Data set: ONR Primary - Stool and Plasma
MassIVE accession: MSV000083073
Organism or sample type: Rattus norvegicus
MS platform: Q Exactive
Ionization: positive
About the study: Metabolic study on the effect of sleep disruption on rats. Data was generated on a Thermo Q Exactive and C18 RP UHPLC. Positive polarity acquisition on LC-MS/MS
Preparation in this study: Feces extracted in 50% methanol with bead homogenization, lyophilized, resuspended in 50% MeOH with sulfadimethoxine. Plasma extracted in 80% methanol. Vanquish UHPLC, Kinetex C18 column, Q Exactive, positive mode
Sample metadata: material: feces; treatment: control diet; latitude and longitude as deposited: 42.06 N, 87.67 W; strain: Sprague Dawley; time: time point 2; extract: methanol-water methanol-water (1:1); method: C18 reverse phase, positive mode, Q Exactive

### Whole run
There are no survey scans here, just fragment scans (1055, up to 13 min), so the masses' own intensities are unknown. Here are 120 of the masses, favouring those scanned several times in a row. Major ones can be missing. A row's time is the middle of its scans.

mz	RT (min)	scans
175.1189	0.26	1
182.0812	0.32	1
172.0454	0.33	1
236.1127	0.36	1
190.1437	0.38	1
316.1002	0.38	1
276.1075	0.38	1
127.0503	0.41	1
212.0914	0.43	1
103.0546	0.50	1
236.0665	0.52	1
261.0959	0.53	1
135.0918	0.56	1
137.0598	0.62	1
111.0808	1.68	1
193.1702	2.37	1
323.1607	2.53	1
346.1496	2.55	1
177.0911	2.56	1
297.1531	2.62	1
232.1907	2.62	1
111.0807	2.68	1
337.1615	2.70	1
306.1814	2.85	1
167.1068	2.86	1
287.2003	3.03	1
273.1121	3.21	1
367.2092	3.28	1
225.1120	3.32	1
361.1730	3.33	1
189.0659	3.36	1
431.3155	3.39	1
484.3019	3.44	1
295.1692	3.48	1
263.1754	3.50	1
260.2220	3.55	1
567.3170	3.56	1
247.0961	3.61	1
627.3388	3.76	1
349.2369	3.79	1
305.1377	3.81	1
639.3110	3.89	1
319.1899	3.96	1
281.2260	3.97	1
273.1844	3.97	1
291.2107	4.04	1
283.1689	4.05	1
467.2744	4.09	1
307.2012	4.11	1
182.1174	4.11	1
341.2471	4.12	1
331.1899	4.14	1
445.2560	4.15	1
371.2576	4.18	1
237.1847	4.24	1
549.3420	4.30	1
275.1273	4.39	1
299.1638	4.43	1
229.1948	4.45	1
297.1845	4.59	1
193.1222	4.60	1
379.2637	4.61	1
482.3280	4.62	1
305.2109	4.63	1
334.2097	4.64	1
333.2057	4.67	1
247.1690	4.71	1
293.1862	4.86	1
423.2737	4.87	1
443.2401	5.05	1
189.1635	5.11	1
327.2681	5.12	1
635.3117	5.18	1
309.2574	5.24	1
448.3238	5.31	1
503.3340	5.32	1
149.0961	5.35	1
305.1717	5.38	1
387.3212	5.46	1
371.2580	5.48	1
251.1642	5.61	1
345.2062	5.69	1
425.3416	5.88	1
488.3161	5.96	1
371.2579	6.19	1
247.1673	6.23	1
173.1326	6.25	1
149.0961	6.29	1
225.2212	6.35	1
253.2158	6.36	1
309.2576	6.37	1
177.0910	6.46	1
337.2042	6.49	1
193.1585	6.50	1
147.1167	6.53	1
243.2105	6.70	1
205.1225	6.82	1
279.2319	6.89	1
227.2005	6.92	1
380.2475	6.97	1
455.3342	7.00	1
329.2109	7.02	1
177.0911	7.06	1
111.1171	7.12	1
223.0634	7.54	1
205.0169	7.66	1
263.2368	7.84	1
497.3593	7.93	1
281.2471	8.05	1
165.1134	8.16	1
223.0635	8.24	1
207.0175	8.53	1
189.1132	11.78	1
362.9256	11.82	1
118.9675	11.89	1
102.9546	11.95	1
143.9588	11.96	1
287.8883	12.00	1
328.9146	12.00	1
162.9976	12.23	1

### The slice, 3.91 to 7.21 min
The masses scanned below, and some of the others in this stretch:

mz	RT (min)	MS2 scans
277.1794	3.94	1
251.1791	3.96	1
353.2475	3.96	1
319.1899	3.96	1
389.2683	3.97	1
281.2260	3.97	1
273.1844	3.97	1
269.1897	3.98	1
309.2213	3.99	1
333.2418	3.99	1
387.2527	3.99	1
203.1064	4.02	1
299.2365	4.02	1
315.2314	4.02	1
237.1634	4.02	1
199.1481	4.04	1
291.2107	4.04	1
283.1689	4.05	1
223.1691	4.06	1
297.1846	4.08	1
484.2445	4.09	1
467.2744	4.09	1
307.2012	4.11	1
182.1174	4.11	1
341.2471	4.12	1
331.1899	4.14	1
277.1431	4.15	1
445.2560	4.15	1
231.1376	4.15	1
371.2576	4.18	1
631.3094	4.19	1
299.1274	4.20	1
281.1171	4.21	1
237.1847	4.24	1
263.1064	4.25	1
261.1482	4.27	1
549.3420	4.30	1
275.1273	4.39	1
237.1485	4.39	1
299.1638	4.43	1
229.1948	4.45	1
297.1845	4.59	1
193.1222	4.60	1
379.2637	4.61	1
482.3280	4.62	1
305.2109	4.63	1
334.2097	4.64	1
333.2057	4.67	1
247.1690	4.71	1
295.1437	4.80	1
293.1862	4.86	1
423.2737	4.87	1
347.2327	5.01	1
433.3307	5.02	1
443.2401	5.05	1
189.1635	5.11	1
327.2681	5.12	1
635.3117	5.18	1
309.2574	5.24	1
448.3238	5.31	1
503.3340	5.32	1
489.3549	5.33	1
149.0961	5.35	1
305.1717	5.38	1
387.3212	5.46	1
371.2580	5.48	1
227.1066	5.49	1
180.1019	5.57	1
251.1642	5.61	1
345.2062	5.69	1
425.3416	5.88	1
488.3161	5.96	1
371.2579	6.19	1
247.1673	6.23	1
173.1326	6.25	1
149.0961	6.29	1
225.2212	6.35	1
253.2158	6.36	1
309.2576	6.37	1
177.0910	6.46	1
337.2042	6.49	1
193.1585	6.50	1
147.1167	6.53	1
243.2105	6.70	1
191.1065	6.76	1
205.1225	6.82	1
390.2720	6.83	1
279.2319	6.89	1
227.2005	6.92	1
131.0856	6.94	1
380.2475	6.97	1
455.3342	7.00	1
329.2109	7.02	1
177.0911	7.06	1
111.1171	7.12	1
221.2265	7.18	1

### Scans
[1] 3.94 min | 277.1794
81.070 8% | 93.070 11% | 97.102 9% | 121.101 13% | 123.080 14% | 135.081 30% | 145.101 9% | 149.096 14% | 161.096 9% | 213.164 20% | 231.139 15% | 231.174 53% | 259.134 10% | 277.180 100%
Likely formula C17H24O3 ([M+H]+, ion C17H25O3+). Estimated probability 0.85.
Structure candidates for C17H24O3 [M+H]+, most likely first:
  0.48 13-Keto-8(14)-Podocarpen-18-oic acid, CC1(C(=O)O)CCCC2(C)C3CCC(=O)C=C3CCC12
  0.52 other
Annotated peaks:
  277.180 = precursor
  231.174 = C16H23O+ (loss of CH2O2)
  231.139 = C15H19O2+ (loss of C2H6O)
  213.164 = C16H21+ (loss of CH2O2 + H2O)
  161.096 = C11H13O+
  149.096 = C10H13O+
  145.101 = C11H13+
  135.081 = C9H11O+
  123.080 = C8H11O+
  121.101 = C9H13+
  97.102 = C7H13+
  93.070 = C7H9+
  81.070 = C6H9+

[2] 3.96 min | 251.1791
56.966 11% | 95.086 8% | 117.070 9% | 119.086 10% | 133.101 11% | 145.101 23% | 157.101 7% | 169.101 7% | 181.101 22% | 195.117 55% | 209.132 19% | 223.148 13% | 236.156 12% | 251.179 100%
The ion is C19H23+. Estimated probability 0.99.
Annotated peaks:
  251.179 = precursor
  236.156 = C18H20+•
  223.148 = C17H19+ (loss of C2H4)
  209.132 = C16H17+ (loss of C3H6)
  195.117 = C15H15+ (loss of C4H8)
  181.101 = C14H13+ (loss of C5H10)
  169.101 = C13H13+ (loss of C6H10)
  157.101 = C12H13+ (loss of C7H10)
  145.101 = C11H13+
  133.101 = C10H13+
  119.086 = C9H11+
  117.070 = C9H9+
  95.086 = C7H11+

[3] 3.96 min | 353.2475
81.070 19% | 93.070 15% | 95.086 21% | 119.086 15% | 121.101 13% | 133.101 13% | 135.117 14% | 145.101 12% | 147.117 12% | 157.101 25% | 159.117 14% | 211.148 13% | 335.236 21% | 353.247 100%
The ion is C24H33O2+. Possibly formed in the source. Estimated probability 0.99.
Annotated peaks:
  353.247 = precursor
  211.148 = C16H19+
  159.117 = C12H15+
  157.101 = C12H13+
  147.117 = C11H15+
  145.101 = C11H13+
  135.117 = C10H15+
  133.101 = C10H13+
  121.101 = C9H13+
  119.086 = C9H11+
  95.086 = C7H11+
  93.070 = C7H9+
  81.070 = C6H9+

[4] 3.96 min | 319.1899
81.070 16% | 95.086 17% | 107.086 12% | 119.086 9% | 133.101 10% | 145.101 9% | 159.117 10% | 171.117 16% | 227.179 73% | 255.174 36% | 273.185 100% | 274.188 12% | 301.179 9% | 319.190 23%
Likely formula C19H26O4 ([M+H]+, ion C19H27O4+). Estimated probability 0.93.
Annotated peaks:
  319.190 = precursor
  273.185 = C18H25O2+ (loss of CH2O2)
  255.174 = C18H23O+ (loss of CH2O2 + H2O)
  227.179 = C17H23+ (loss of C2H4O4)
  171.117 = C13H15+
  159.117 = C12H15+
  145.101 = C11H13+
  133.101 = C10H13+
  119.086 = C9H11+
  107.086 = C8H11+
  95.086 = C7H11+
  81.070 = C6H9+

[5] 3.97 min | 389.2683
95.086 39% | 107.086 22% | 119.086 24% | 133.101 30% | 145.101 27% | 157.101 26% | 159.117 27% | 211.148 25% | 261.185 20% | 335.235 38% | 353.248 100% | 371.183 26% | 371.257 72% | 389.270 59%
The ion is C24H37O4+. Estimated probability 1.00.
Annotated peaks:
  389.270 = precursor
  371.257 = C24H35O3+ (loss of H2O)
  353.248 = C24H33O2+ (loss of 2 H2O)
  261.185 = C17H25O2+
  211.148 = C16H19+
  159.117 = C12H15+
  157.101 = C12H13+
  145.101 = C11H13+
  133.101 = C10H13+
  119.086 = C9H11+
  107.086 = C8H11+
  95.086 = C7H11+

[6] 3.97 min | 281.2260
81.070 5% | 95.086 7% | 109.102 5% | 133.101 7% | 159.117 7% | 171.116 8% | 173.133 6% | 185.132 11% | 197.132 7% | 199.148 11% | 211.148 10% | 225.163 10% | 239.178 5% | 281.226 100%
The ion is C21H29+. Estimated probability 1.00.
Annotated peaks:
  281.226 = precursor
  211.148 = C16H19+ (loss of C5H10)
  199.148 = C15H19+ (loss of C6H10)
  197.132 = C15H17+ (loss of C6H12)
  185.132 = C14H17+ (loss of C7H12)
  173.133 = C13H17+
  159.117 = C12H15+
  133.101 = C10H13+
  109.102 = C8H13+
  95.086 = C7H11+
  81.070 = C6H9+

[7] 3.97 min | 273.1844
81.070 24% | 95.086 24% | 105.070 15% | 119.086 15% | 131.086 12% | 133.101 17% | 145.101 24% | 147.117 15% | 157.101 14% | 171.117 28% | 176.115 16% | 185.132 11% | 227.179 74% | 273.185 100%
The ion is C18H25O2+. Estimated probability 1.00.
Annotated peaks:
  273.185 = precursor
  227.179 = C17H23+ (loss of CH2O2)
  185.132 = C14H17+ (loss of C4H8O2)
  171.117 = C13H15+
  157.101 = C12H13+
  147.117 = C11H15+
  145.101 = C11H13+
  133.101 = C10H13+
  131.086 = C10H11+
  119.086 = C9H11+
  105.070 = C8H9+
  95.086 = C7H11+
  81.070 = C6H9+

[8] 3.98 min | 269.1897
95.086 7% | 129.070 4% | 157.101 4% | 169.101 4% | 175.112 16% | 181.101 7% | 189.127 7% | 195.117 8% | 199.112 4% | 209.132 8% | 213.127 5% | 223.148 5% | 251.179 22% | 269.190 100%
The ion is C19H25O+. Estimated probability 1.00.
Annotated peaks:
  269.190 = precursor
  251.179 = C19H23+ (loss of H2O)
  223.148 = C17H19+ (loss of C2H6O)
  213.127 = C15H17O+ (loss of C4H8)
  209.132 = C16H17+ (loss of C3H8O)
  199.112 = C14H15O+ (loss of C5H10)
  195.117 = C15H15+ (loss of C4H10O)
  189.127 = C13H17O+ (loss of C6H8)
  181.101 = C14H13+ (loss of C5H12O)
  175.112 = C12H15O+ (loss of C7H10)
  169.101 = C13H13+
  157.101 = C12H13+
  129.070 = C10H9+
  95.086 = C7H11+

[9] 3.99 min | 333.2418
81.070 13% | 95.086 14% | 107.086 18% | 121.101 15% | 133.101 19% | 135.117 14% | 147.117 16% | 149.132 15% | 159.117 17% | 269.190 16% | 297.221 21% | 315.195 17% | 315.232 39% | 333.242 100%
The ion is C21H33O3+. Estimated probability 1.00.
Annotated peaks:
  333.242 = precursor
  315.232 = C21H31O2+ (loss of H2O)
  297.221 = C21H29O+ (loss of 2 H2O)
  269.190 = C19H25O+
  159.117 = C12H15+
  149.132 = C11H17+
  147.117 = C11H15+
  135.117 = C10H15+
  133.101 = C10H13+
  121.101 = C9H13+
  107.086 = C8H11+
  95.086 = C7H11+
  81.070 = C6H9+

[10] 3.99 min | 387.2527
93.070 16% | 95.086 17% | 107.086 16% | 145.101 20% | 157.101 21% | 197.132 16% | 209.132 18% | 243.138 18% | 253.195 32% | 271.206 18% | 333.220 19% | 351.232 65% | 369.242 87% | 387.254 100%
The ion is C24H35O4+. Estimated probability 1.00.
Structure candidates for C24H34O4 [M+H]+, most likely first:
  0.18 Bufalin, CC12CCC(O)CC1CCC1C2CCC2(C)C(c3ccc(=O)oc3)CCC12O
  0.03 1,7-Dioxo-5beta-chol-2-en-24-oic acid, CC(CCC(=O)O)C1CCC2C3C(=O)CC4CC=CC(=O)C4(C)C3CCC12C
  0.03 CC(C=CC(=O)O)C1CCC2C3CCC4CC(=O)CCC4(C)C3CC(=O)C12C
  0.76 other
Annotated peaks:
  387.254 = precursor
  369.242 = C24H33O3+ (loss of H2O)
  351.232 = C24H31O2+ (loss of 2 H2O)
  271.206 = C19H27O+
  253.195 = C19H25+
  243.138 = C16H19O2+
  209.132 = C16H17+
  197.132 = C15H17+
  157.101 = C12H13+
  145.101 = C11H13+
  107.086 = C8H11+
  95.086 = C7H11+
  93.070 = C7H9+

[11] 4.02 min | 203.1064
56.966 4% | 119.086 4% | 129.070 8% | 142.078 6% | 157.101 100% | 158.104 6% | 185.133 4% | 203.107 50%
The ion is C13H15O2+. Estimated probability 0.99.
Annotated peaks:
  203.107 = precursor
  157.101 = C12H13+ (loss of CH2O2)
  129.070 = C10H9+ (loss of C3H6O2)
  119.086 = C9H11+ (loss of C4H4O2)

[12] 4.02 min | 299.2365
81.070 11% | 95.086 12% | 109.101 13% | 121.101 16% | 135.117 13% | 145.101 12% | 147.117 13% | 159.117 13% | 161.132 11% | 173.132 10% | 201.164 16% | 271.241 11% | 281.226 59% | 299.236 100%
The ion is C21H31O+. Estimated probability 1.00.
Structure candidates for C21H32O2 [M+H-H2O]+, most likely first:
  0.22 5beta-pregnan-3,20-dione, CC(=O)C1CCC2C3CCC4CC(=O)CCC4(C)C3CCC12C
  0.07 CC(=O)C1CCC2C3CC=C4CCCCC4(C)C3C(O)CC12C
  0.03 CC(=O)C1CCC2C3CCC4CC=CCC4(C)C3CC(O)C12C (in silico)
  0.68 other
Annotated peaks:
  299.236 = precursor
  281.226 = C21H29+ (loss of H2O)
  201.164 = C15H21+ (loss of C6H10O)
  173.132 = C13H17+
  161.132 = C12H17+
  159.117 = C12H15+
  147.117 = C11H15+
  145.101 = C11H13+
  135.117 = C10H15+
  121.101 = C9H13+
  109.101 = C8H13+
  95.086 = C7H11+
  81.070 = C6H9+

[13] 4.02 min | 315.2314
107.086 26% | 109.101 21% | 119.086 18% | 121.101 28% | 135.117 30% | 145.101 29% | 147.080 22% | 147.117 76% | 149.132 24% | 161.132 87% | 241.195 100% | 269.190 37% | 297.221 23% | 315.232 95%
The ion is C21H31O2+. Estimated probability 1.00.
Annotated peaks:
  315.232 = precursor
  297.221 = C21H29O+ (loss of H2O)
  269.190 = C19H25O+ (loss of C2H6O)
  241.195 = C18H25+ (loss of C3H6O2)
  161.132 = C12H17+
  149.132 = C11H17+
  147.117 = C11H15+
  147.080 = C10H11O+
  145.101 = C11H13+
  135.117 = C10H15+
  121.101 = C9H13+
  119.086 = C9H11+
  109.101 = C8H13+
  107.086 = C8H11+

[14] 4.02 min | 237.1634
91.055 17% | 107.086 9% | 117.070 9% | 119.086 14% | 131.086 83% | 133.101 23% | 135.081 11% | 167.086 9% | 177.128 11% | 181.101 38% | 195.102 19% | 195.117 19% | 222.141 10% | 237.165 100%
The ion is C18H21+. Estimated probability 0.97.
Annotated peaks:
  237.165 = precursor
  222.141 = C17H18+•
  195.117 = C15H15+ (loss of C3H6)
  181.101 = C14H13+ (loss of C4H8)
  167.086 = C13H11+ (loss of C5H10)
  133.101 = C10H13+
  131.086 = C10H11+
  119.086 = C9H11+
  117.070 = C9H9+
  107.086 = C8H11+
  91.055 = C7H7+

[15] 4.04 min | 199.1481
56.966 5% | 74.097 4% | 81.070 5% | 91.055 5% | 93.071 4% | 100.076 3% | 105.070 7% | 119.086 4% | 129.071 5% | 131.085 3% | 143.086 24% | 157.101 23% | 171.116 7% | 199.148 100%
The ion is C15H19+. Possibly formed in the source. Estimated probability 1.00.
Annotated peaks:
  199.148 = precursor
  157.101 = C12H13+ (loss of C3H6)
  143.086 = C11H11+ (loss of C4H8)
  131.085 = C10H11+ (loss of C5H8)
  129.071 = C10H9+ (loss of C5H10)
  119.086 = C9H11+ (loss of C6H8)
  105.070 = C8H9+ (loss of C7H10)
  93.071 = C7H9+
  91.055 = C7H7+
  81.070 = C6H9+

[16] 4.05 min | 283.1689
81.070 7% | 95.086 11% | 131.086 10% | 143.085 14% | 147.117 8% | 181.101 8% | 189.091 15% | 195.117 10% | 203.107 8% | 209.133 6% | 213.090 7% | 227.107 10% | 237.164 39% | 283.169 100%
The ion is C19H23O2+. Estimated probability 0.90.
Annotated peaks:
  283.169 = precursor
  237.164 = C18H21+ (loss of CH2O2)
  227.107 = C15H15O2+ (loss of C4H8)
  213.090 = C14H13O2+ (loss of C5H10)
  209.133 = C16H17+ (loss of C3H6O2)
  203.107 = C13H15O2+ (loss of C6H8)
  195.117 = C15H15+ (loss of C4H8O2)
  189.091 = C12H13O2+ (loss of C7H10)
  181.101 = C14H13+
  147.117 = C11H15+
  143.085 = C11H11+
  131.086 = C10H11+
  95.086 = C7H11+
  81.070 = C6H9+

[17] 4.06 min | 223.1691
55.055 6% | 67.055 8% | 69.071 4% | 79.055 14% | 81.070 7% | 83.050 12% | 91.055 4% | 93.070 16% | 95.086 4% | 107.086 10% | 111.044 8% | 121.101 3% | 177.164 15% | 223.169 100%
The ion is C14H23O2+. Estimated probability 1.00.
Annotated peaks:
  223.169 = precursor
  177.164 = C13H21+ (loss of CH2O2)
  121.101 = C9H13+
  111.044 = C6H7O2+
  107.086 = C8H11+
  95.086 = C7H11+
  93.070 = C7H9+
  91.055 = C7H7+
  83.050 = C5H7O+
  81.070 = C6H9+
  79.055 = C6H7+
  69.071 = C5H9+
  67.055 = C5H7+
  55.055 = C4H7+

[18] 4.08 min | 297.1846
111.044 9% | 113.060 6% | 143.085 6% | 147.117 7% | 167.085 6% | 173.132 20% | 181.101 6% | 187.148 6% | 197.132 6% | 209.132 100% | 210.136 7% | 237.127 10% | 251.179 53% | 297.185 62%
Likely formula C20H24O2 ([M+H]+, ion C20H25O2+). Estimated probability 0.95.
Structure candidates for C20H24O2 [M+H]+, most likely first:
  0.44 CC(C)c1ccc2c(c1)CCC1C3=C(CCC21C)C(=O)OC3
  0.56 other
Annotated peaks:
  297.185 = precursor
  251.179 = C19H23+ (loss of CH2O2)
  237.127 = C17H17O+ (loss of C3H8O)
  209.132 = C16H17+ (loss of C4H8O2)
  197.132 = C15H17+
  187.148 = C14H19+
  181.101 = C14H13+
  173.132 = C13H17+
  167.085 = C13H11+
  147.117 = C11H15+
  143.085 = C11H11+
  113.060 = C6H9O2+
  111.044 = C6H7O2+

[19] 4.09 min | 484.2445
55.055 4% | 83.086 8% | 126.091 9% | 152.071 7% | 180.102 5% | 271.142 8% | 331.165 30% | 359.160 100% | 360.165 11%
The ion is C26H34N3O6+. Estimated probability 0.98. Class: Tetrapyrroles and derivatives.
Annotated peaks:
  359.160 = C19H23N2O5+
  331.165 = C18H23N2O4+
  180.102 = C10H14NO2+
  152.071 = C8H10NO2+
  126.091 = C7H12NO+
  83.086 = C6H11+
  55.055 = C4H7+

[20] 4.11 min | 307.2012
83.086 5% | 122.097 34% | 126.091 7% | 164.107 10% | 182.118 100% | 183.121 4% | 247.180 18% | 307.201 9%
Best ion formula, uncertain: C17H27N2O3+. Estimated probability 0.51.
Annotated peaks:
  307.201 = precursor
  247.180 = C15H23N2O+ (loss of C2H4O2)
  182.118 = C10H16NO2+
  164.107 = C10H14NO+
  126.091 = C7H12NO+
  122.097 = C8H12N+
  83.086 = C6H11+

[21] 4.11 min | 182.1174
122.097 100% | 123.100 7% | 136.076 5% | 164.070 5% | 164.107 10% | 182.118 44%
The ion is C10H16NO2+. Estimated probability 1.00.
Annotated peaks:
  182.118 = precursor
  164.107 = C10H14NO+ (loss of H2O)
  136.076 = C8H10NO+ (loss of C2H6O)
  122.097 = C8H12N+ (loss of C2H4O2)

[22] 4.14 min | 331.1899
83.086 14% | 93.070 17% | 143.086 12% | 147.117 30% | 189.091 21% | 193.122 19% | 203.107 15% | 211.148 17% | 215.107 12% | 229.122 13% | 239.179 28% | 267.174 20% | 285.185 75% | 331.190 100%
The ion is C20H27O4+. Estimated probability 1.00.
Annotated peaks:
  331.190 = precursor
  285.185 = C19H25O2+ (loss of CH2O2)
  267.174 = C19H23O+ (loss of CH2O2 + H2O)
  239.179 = C18H23+ (loss of C2H4O4)
  229.122 = C15H17O2+
  215.107 = C14H15O2+
  211.148 = C16H19+
  203.107 = C13H15O2+
  193.122 = C12H17O2+
  189.091 = C12H13O2+
  147.117 = C11H15+
  143.086 = C11H11+
  93.070 = C7H9+
  83.086 = C6H11+

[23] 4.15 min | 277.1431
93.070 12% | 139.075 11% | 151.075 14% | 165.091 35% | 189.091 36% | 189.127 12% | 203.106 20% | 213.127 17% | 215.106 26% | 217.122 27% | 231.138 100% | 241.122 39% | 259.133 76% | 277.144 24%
Likely formula C16H20O4 ([M+H]+, ion C16H21O4+). Estimated probability 0.85.
Structure candidates, most likely first:
  0.21 CC1=C(C)C(=O)C(CCC2(C)CCC(=O)O2)=C(C)C1=O as [M+H]+
  0.16 CC(=CCC1=C(C)C(=O)C(C)=C(C)C1=O)CCC(=O)O as [M+H]+
  0.07 Tocopheronic acid, CC1=C(C)C(=O)C(CCC(C)(O)CCC(=O)O)=C(C)C1=O as [M+H-H2O]+
  0.56 other
Annotated peaks:
  277.144 = precursor
  259.133 = C16H19O3+ (loss of H2O)
  241.122 = C16H17O2+ (loss of 2 H2O)
  231.138 = C15H19O2+ (loss of CH2O2)
  217.122 = C14H17O2+ (loss of C2H4O2)
  215.106 = C14H15O2+ (loss of C2H6O2)
  213.127 = C15H17O+ (loss of CH2O2 + H2O)
  203.106 = C13H15O2+ (loss of C3H6O2)
  189.127 = C13H17O+ (loss of C3H4O3)
  189.091 = C12H13O2+ (loss of C4H8O2)
  165.091 = C10H13O2+
  151.075 = C9H11O2+
  139.075 = C8H11O2+
  93.070 = C7H9+

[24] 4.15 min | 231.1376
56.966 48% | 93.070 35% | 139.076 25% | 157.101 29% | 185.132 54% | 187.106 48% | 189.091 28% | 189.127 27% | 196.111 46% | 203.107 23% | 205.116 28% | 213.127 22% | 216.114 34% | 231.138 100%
The ion is C15H19O2+. Estimated probability 0.99.
Annotated peaks:
  231.138 = precursor
  216.114 = C14H16O2+•
  213.127 = C15H17O+ (loss of H2O)
  203.107 = C13H15O2+ (loss of C2H4)
  189.127 = C13H17O+ (loss of C2H2O)
  189.091 = C12H13O2+ (loss of C3H6)
  185.132 = C14H17+ (loss of CH2O2)
  157.101 = C12H13+ (loss of C3H6O2)
  139.076 = C8H11O2+ (loss of C7H8)
  93.070 = C7H9+

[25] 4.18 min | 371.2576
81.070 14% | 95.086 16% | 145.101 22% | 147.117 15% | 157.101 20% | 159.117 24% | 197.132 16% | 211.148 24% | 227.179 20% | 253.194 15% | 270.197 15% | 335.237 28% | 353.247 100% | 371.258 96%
The ion is C24H35O3+. Estimated probability 1.00.
Annotated peaks:
  371.258 = precursor
  353.247 = C24H33O2+ (loss of H2O)
  335.237 = C24H31O+ (loss of 2 H2O)
  227.179 = C17H23+
  211.148 = C16H19+
  197.132 = C15H17+
  159.117 = C12H15+
  157.101 = C12H13+
  147.117 = C11H15+
  145.101 = C11H13+
  95.086 = C7H11+
  81.070 = C6H9+

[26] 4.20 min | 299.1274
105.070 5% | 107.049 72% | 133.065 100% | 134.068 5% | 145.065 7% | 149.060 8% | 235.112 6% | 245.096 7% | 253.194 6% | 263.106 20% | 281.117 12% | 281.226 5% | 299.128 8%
[M+H]+, C18H18O4, O=C1OCC(Cc2cccc(O)c2)C1Cc1cccc(O)c1, Enterolactone [level 2].
Annotated peaks:
  299.128 = precursor
  281.117 = C18H17O3+ (loss of H2O)
  263.106 = C18H15O2+ (loss of 2 H2O)
  245.096 = C18H13O+ (loss of 3 H2O)
  235.112 = C17H15O+ (loss of CH2O2 + H2O)
  149.060 = C9H9O2+
  145.065 = C10H9O+
  133.065 = C9H9O+
  107.049 = C7H7O+ from *Cc1cccc(O)c1
  105.070 = C8H9+

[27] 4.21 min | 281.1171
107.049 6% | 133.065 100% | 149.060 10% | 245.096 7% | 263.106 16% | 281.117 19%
Elutes with scan 26, and the two masses fit one molecule, C18H18O4, as [M+H]+ there and [M+H-H2O]+ here. That would make the ion C18H17O3+.
Annotated peaks:
  281.117 = precursor
  263.106 = C18H15O2+ (loss of H2O)
  245.096 = C18H13O+ (loss of 2 H2O)
  149.060 = C9H9O2+
  133.065 = C9H9O+
  107.049 = C7H7O+

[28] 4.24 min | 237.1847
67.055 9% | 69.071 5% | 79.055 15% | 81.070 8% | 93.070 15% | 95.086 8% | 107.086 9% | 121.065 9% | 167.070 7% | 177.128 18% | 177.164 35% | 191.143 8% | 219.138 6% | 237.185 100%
The ion is C15H25O2+. Estimated probability 1.00.
Annotated peaks:
  237.185 = precursor
  191.143 = C13H19O+ (loss of C2H6O)
  177.164 = C13H21+ (loss of C2H4O2)
  177.128 = C12H17O+ (loss of C3H8O)
  121.065 = C8H9O+
  107.086 = C8H11+
  95.086 = C7H11+
  93.070 = C7H9+
  81.070 = C6H9+
  79.055 = C6H7+
  69.071 = C5H9+
  67.055 = C5H7+

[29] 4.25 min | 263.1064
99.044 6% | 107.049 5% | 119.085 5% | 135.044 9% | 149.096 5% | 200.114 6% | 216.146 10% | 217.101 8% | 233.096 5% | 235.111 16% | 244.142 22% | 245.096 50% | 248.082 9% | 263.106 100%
The ion is C18H15O2+. Estimated probability 0.94.
Structure candidates for C18H14O2 [M+H]+, most likely first:
  0.11 5,6-dihydrobenzo[a]anthracene-3,9-diol, Oc1ccc2c(c1)CCc1cc3cc(O)ccc3cc1-2
  0.89 other
Annotated peaks:
  263.106 = precursor
  245.096 = C18H13O+ (loss of H2O)
  233.096 = C17H13O+ (loss of CH2O)
  217.101 = C17H13+ (loss of CH2O2)
  135.044 = C8H7O2+
  107.049 = C7H7O+
  99.044 = C5H7O2+

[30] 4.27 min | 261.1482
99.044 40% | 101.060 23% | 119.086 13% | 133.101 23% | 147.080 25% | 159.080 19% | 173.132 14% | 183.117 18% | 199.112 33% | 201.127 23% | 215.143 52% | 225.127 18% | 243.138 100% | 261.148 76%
Likely formula C16H20O3 ([M+H]+, ion C16H21O3+). Estimated probability 0.81.
Structure candidates, most likely first:
  0.05 CC(O)C=CC1C=CC(=O)C1=CCCCCCC(=O)O as [M+H-H2O]+
  0.05 CC=CCC1C=CC(=O)C1=CCC1CCCC(=O)O1 as [M+H]+
  0.90 other
Annotated peaks:
  261.148 = precursor
  243.138 = C16H19O2+ (loss of H2O)
  225.127 = C16H17O+ (loss of 2 H2O)
  215.143 = C15H19O+ (loss of CH2O2)
  201.127 = C14H17O+ (loss of C2H4O2)
  199.112 = C14H15O+ (loss of C2H6O2)
  183.117 = C14H15+ (loss of C2H6O3)
  173.132 = C13H17+ (loss of C3H4O3)
  159.080 = C11H11O+
  147.080 = C10H11O+
  133.101 = C10H13+
  119.086 = C9H11+
  101.060 = C5H9O2+
  99.044 = C5H7O2+

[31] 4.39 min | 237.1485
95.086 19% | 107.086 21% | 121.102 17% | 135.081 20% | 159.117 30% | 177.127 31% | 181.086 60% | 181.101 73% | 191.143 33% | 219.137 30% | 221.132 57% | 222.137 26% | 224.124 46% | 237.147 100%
Neutral losses: H2O to 219.137, CH2O2 to 191.143, C4H8 to 181.086, C2H4O2 to 177.127. By mass alone: 159.117 C12H15+, 135.081 C9H11O+, 121.102 C9H13+, 107.086 C8H11+, 95.086 C7H11+.

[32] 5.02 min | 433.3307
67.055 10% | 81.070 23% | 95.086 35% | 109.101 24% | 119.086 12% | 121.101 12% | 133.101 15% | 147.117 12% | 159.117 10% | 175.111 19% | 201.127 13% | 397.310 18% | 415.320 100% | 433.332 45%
The ion is C27H45O4+. Estimated probability 1.00.
Annotated peaks:
  433.332 = precursor
  397.310 = C27H41O2+ (loss of 2 H2O)
  201.127 = C14H17O+
  175.111 = C12H15O+
  159.117 = C12H15+
  147.117 = C11H15+
  133.101 = C10H13+
  121.101 = C9H13+
  119.086 = C9H11+
  109.101 = C8H13+
  95.086 = C7H11+
  81.070 = C6H9+
  67.055 = C5H7+

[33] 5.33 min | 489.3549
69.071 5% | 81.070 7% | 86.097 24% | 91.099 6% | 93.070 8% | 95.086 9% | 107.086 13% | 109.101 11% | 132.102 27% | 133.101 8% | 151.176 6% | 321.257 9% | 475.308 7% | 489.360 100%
By mass alone: 133.101 C10H13+, 132.102 C6H14NO2+, 109.101 C8H13+, 107.086 C8H11+, 95.086 C7H11+, 93.070 C7H9+, 86.097 C5H12N+, 81.070 C6H9+. Possible markers: 86.097 (leucine or isoleucine immonium).

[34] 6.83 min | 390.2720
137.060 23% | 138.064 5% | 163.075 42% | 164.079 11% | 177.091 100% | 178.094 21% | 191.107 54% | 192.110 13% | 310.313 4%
Best ion formula, uncertain: C24H37O4+. The selected precursor is its M+1 isotope peak. Estimated probability 0.85.

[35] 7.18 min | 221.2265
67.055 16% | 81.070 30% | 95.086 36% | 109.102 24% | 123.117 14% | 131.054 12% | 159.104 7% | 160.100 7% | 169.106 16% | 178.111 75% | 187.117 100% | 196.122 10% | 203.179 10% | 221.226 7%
Best ion formula, uncertain: C16H29+. The call may need more than this one scan. Some main peaks are unassigned, so the spectrum may be mixed.

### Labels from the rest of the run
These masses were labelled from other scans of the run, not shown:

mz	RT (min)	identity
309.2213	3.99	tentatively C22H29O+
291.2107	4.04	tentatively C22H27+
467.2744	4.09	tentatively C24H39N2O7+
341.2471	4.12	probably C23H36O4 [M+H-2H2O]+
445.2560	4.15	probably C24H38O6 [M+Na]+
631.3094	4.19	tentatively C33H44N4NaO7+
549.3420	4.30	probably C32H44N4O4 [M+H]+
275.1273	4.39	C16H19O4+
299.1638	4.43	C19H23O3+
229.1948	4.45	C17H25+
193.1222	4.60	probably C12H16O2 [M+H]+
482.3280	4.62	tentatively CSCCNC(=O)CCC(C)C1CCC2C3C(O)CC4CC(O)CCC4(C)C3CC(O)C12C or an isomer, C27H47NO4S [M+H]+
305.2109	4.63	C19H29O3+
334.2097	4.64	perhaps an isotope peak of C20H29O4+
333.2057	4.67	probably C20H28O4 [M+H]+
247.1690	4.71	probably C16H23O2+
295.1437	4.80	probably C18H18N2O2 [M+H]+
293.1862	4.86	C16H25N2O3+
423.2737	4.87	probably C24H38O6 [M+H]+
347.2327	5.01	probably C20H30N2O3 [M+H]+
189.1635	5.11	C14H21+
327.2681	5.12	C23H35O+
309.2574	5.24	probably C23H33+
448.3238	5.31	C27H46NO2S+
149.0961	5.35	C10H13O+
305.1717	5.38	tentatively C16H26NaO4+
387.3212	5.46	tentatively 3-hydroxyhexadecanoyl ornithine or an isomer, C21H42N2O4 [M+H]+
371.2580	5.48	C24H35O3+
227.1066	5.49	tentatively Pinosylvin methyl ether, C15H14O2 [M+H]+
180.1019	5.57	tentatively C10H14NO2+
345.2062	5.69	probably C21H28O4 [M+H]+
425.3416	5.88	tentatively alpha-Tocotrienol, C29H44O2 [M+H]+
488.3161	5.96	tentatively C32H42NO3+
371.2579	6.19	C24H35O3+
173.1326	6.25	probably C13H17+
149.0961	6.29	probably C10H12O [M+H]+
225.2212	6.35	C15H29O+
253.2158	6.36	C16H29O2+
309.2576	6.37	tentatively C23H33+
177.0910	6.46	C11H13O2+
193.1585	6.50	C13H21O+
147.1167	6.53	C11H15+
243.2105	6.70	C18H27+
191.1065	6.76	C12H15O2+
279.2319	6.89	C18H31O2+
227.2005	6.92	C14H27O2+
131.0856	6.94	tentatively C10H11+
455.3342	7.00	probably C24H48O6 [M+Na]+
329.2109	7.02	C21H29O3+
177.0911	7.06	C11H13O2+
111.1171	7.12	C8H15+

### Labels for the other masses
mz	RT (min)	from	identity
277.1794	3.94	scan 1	probably C17H24O3 [M+H]+
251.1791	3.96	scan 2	C19H23+
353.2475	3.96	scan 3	C24H33O2+
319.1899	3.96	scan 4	probably C19H26O4 [M+H]+
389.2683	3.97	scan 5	C24H37O4+
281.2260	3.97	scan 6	C21H29+
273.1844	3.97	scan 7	C18H25O2+
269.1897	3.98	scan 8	C19H25O+
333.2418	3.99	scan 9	C21H33O3+
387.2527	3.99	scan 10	C24H35O4+
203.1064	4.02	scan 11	C13H15O2+
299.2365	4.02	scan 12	C21H31O+
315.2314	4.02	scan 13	C21H31O2+
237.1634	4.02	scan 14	C18H21+
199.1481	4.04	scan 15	C15H19+
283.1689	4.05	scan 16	C19H23O2+
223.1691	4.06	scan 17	C14H23O2+
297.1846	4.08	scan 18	probably C20H24O2 [M+H]+
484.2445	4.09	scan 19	C26H34N3O6+
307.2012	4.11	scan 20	tentatively C17H27N2O3+
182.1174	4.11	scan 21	C10H16NO2+
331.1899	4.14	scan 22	C20H27O4+
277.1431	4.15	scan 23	probably C16H20O4 [M+H]+
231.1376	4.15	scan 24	C15H19O2+
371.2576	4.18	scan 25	C24H35O3+
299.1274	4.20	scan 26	putatively Enterolactone, C18H18O4 [M+H]+
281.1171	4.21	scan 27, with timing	probably [M+H-H2O]+ of the molecule that gives 299.1274 (putatively Enterolactone)
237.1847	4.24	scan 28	C15H25O2+
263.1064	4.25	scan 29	C18H15O2+
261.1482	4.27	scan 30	probably C16H20O3 [M+H]+
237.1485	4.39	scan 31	unassigned
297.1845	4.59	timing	probably [M+H-2H2O]+ of the molecule that gives 333.2057 (C20H28O4)
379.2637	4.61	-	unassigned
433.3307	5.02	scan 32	C27H45O4+
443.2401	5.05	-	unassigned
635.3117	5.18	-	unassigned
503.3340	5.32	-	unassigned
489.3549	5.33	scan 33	unassigned
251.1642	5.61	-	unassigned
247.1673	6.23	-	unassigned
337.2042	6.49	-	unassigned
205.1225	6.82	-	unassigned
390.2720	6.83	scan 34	perhaps an isotope peak of C24H37O4+
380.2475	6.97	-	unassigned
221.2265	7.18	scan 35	tentatively C16H29+ (the spectrum may be mixed)

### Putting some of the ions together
- At 4.20 min, 2 masses probably come from one molecule, putatively Enterolactone (C18H18O4): 299.1274 [M+H]+ and 281.1171 [M+H-H2O]+.
- At 4.67 min, 2 masses probably come from one molecule, C20H28O4: 333.2057 [M+H]+ and 297.1845 [M+H-2H2O]+.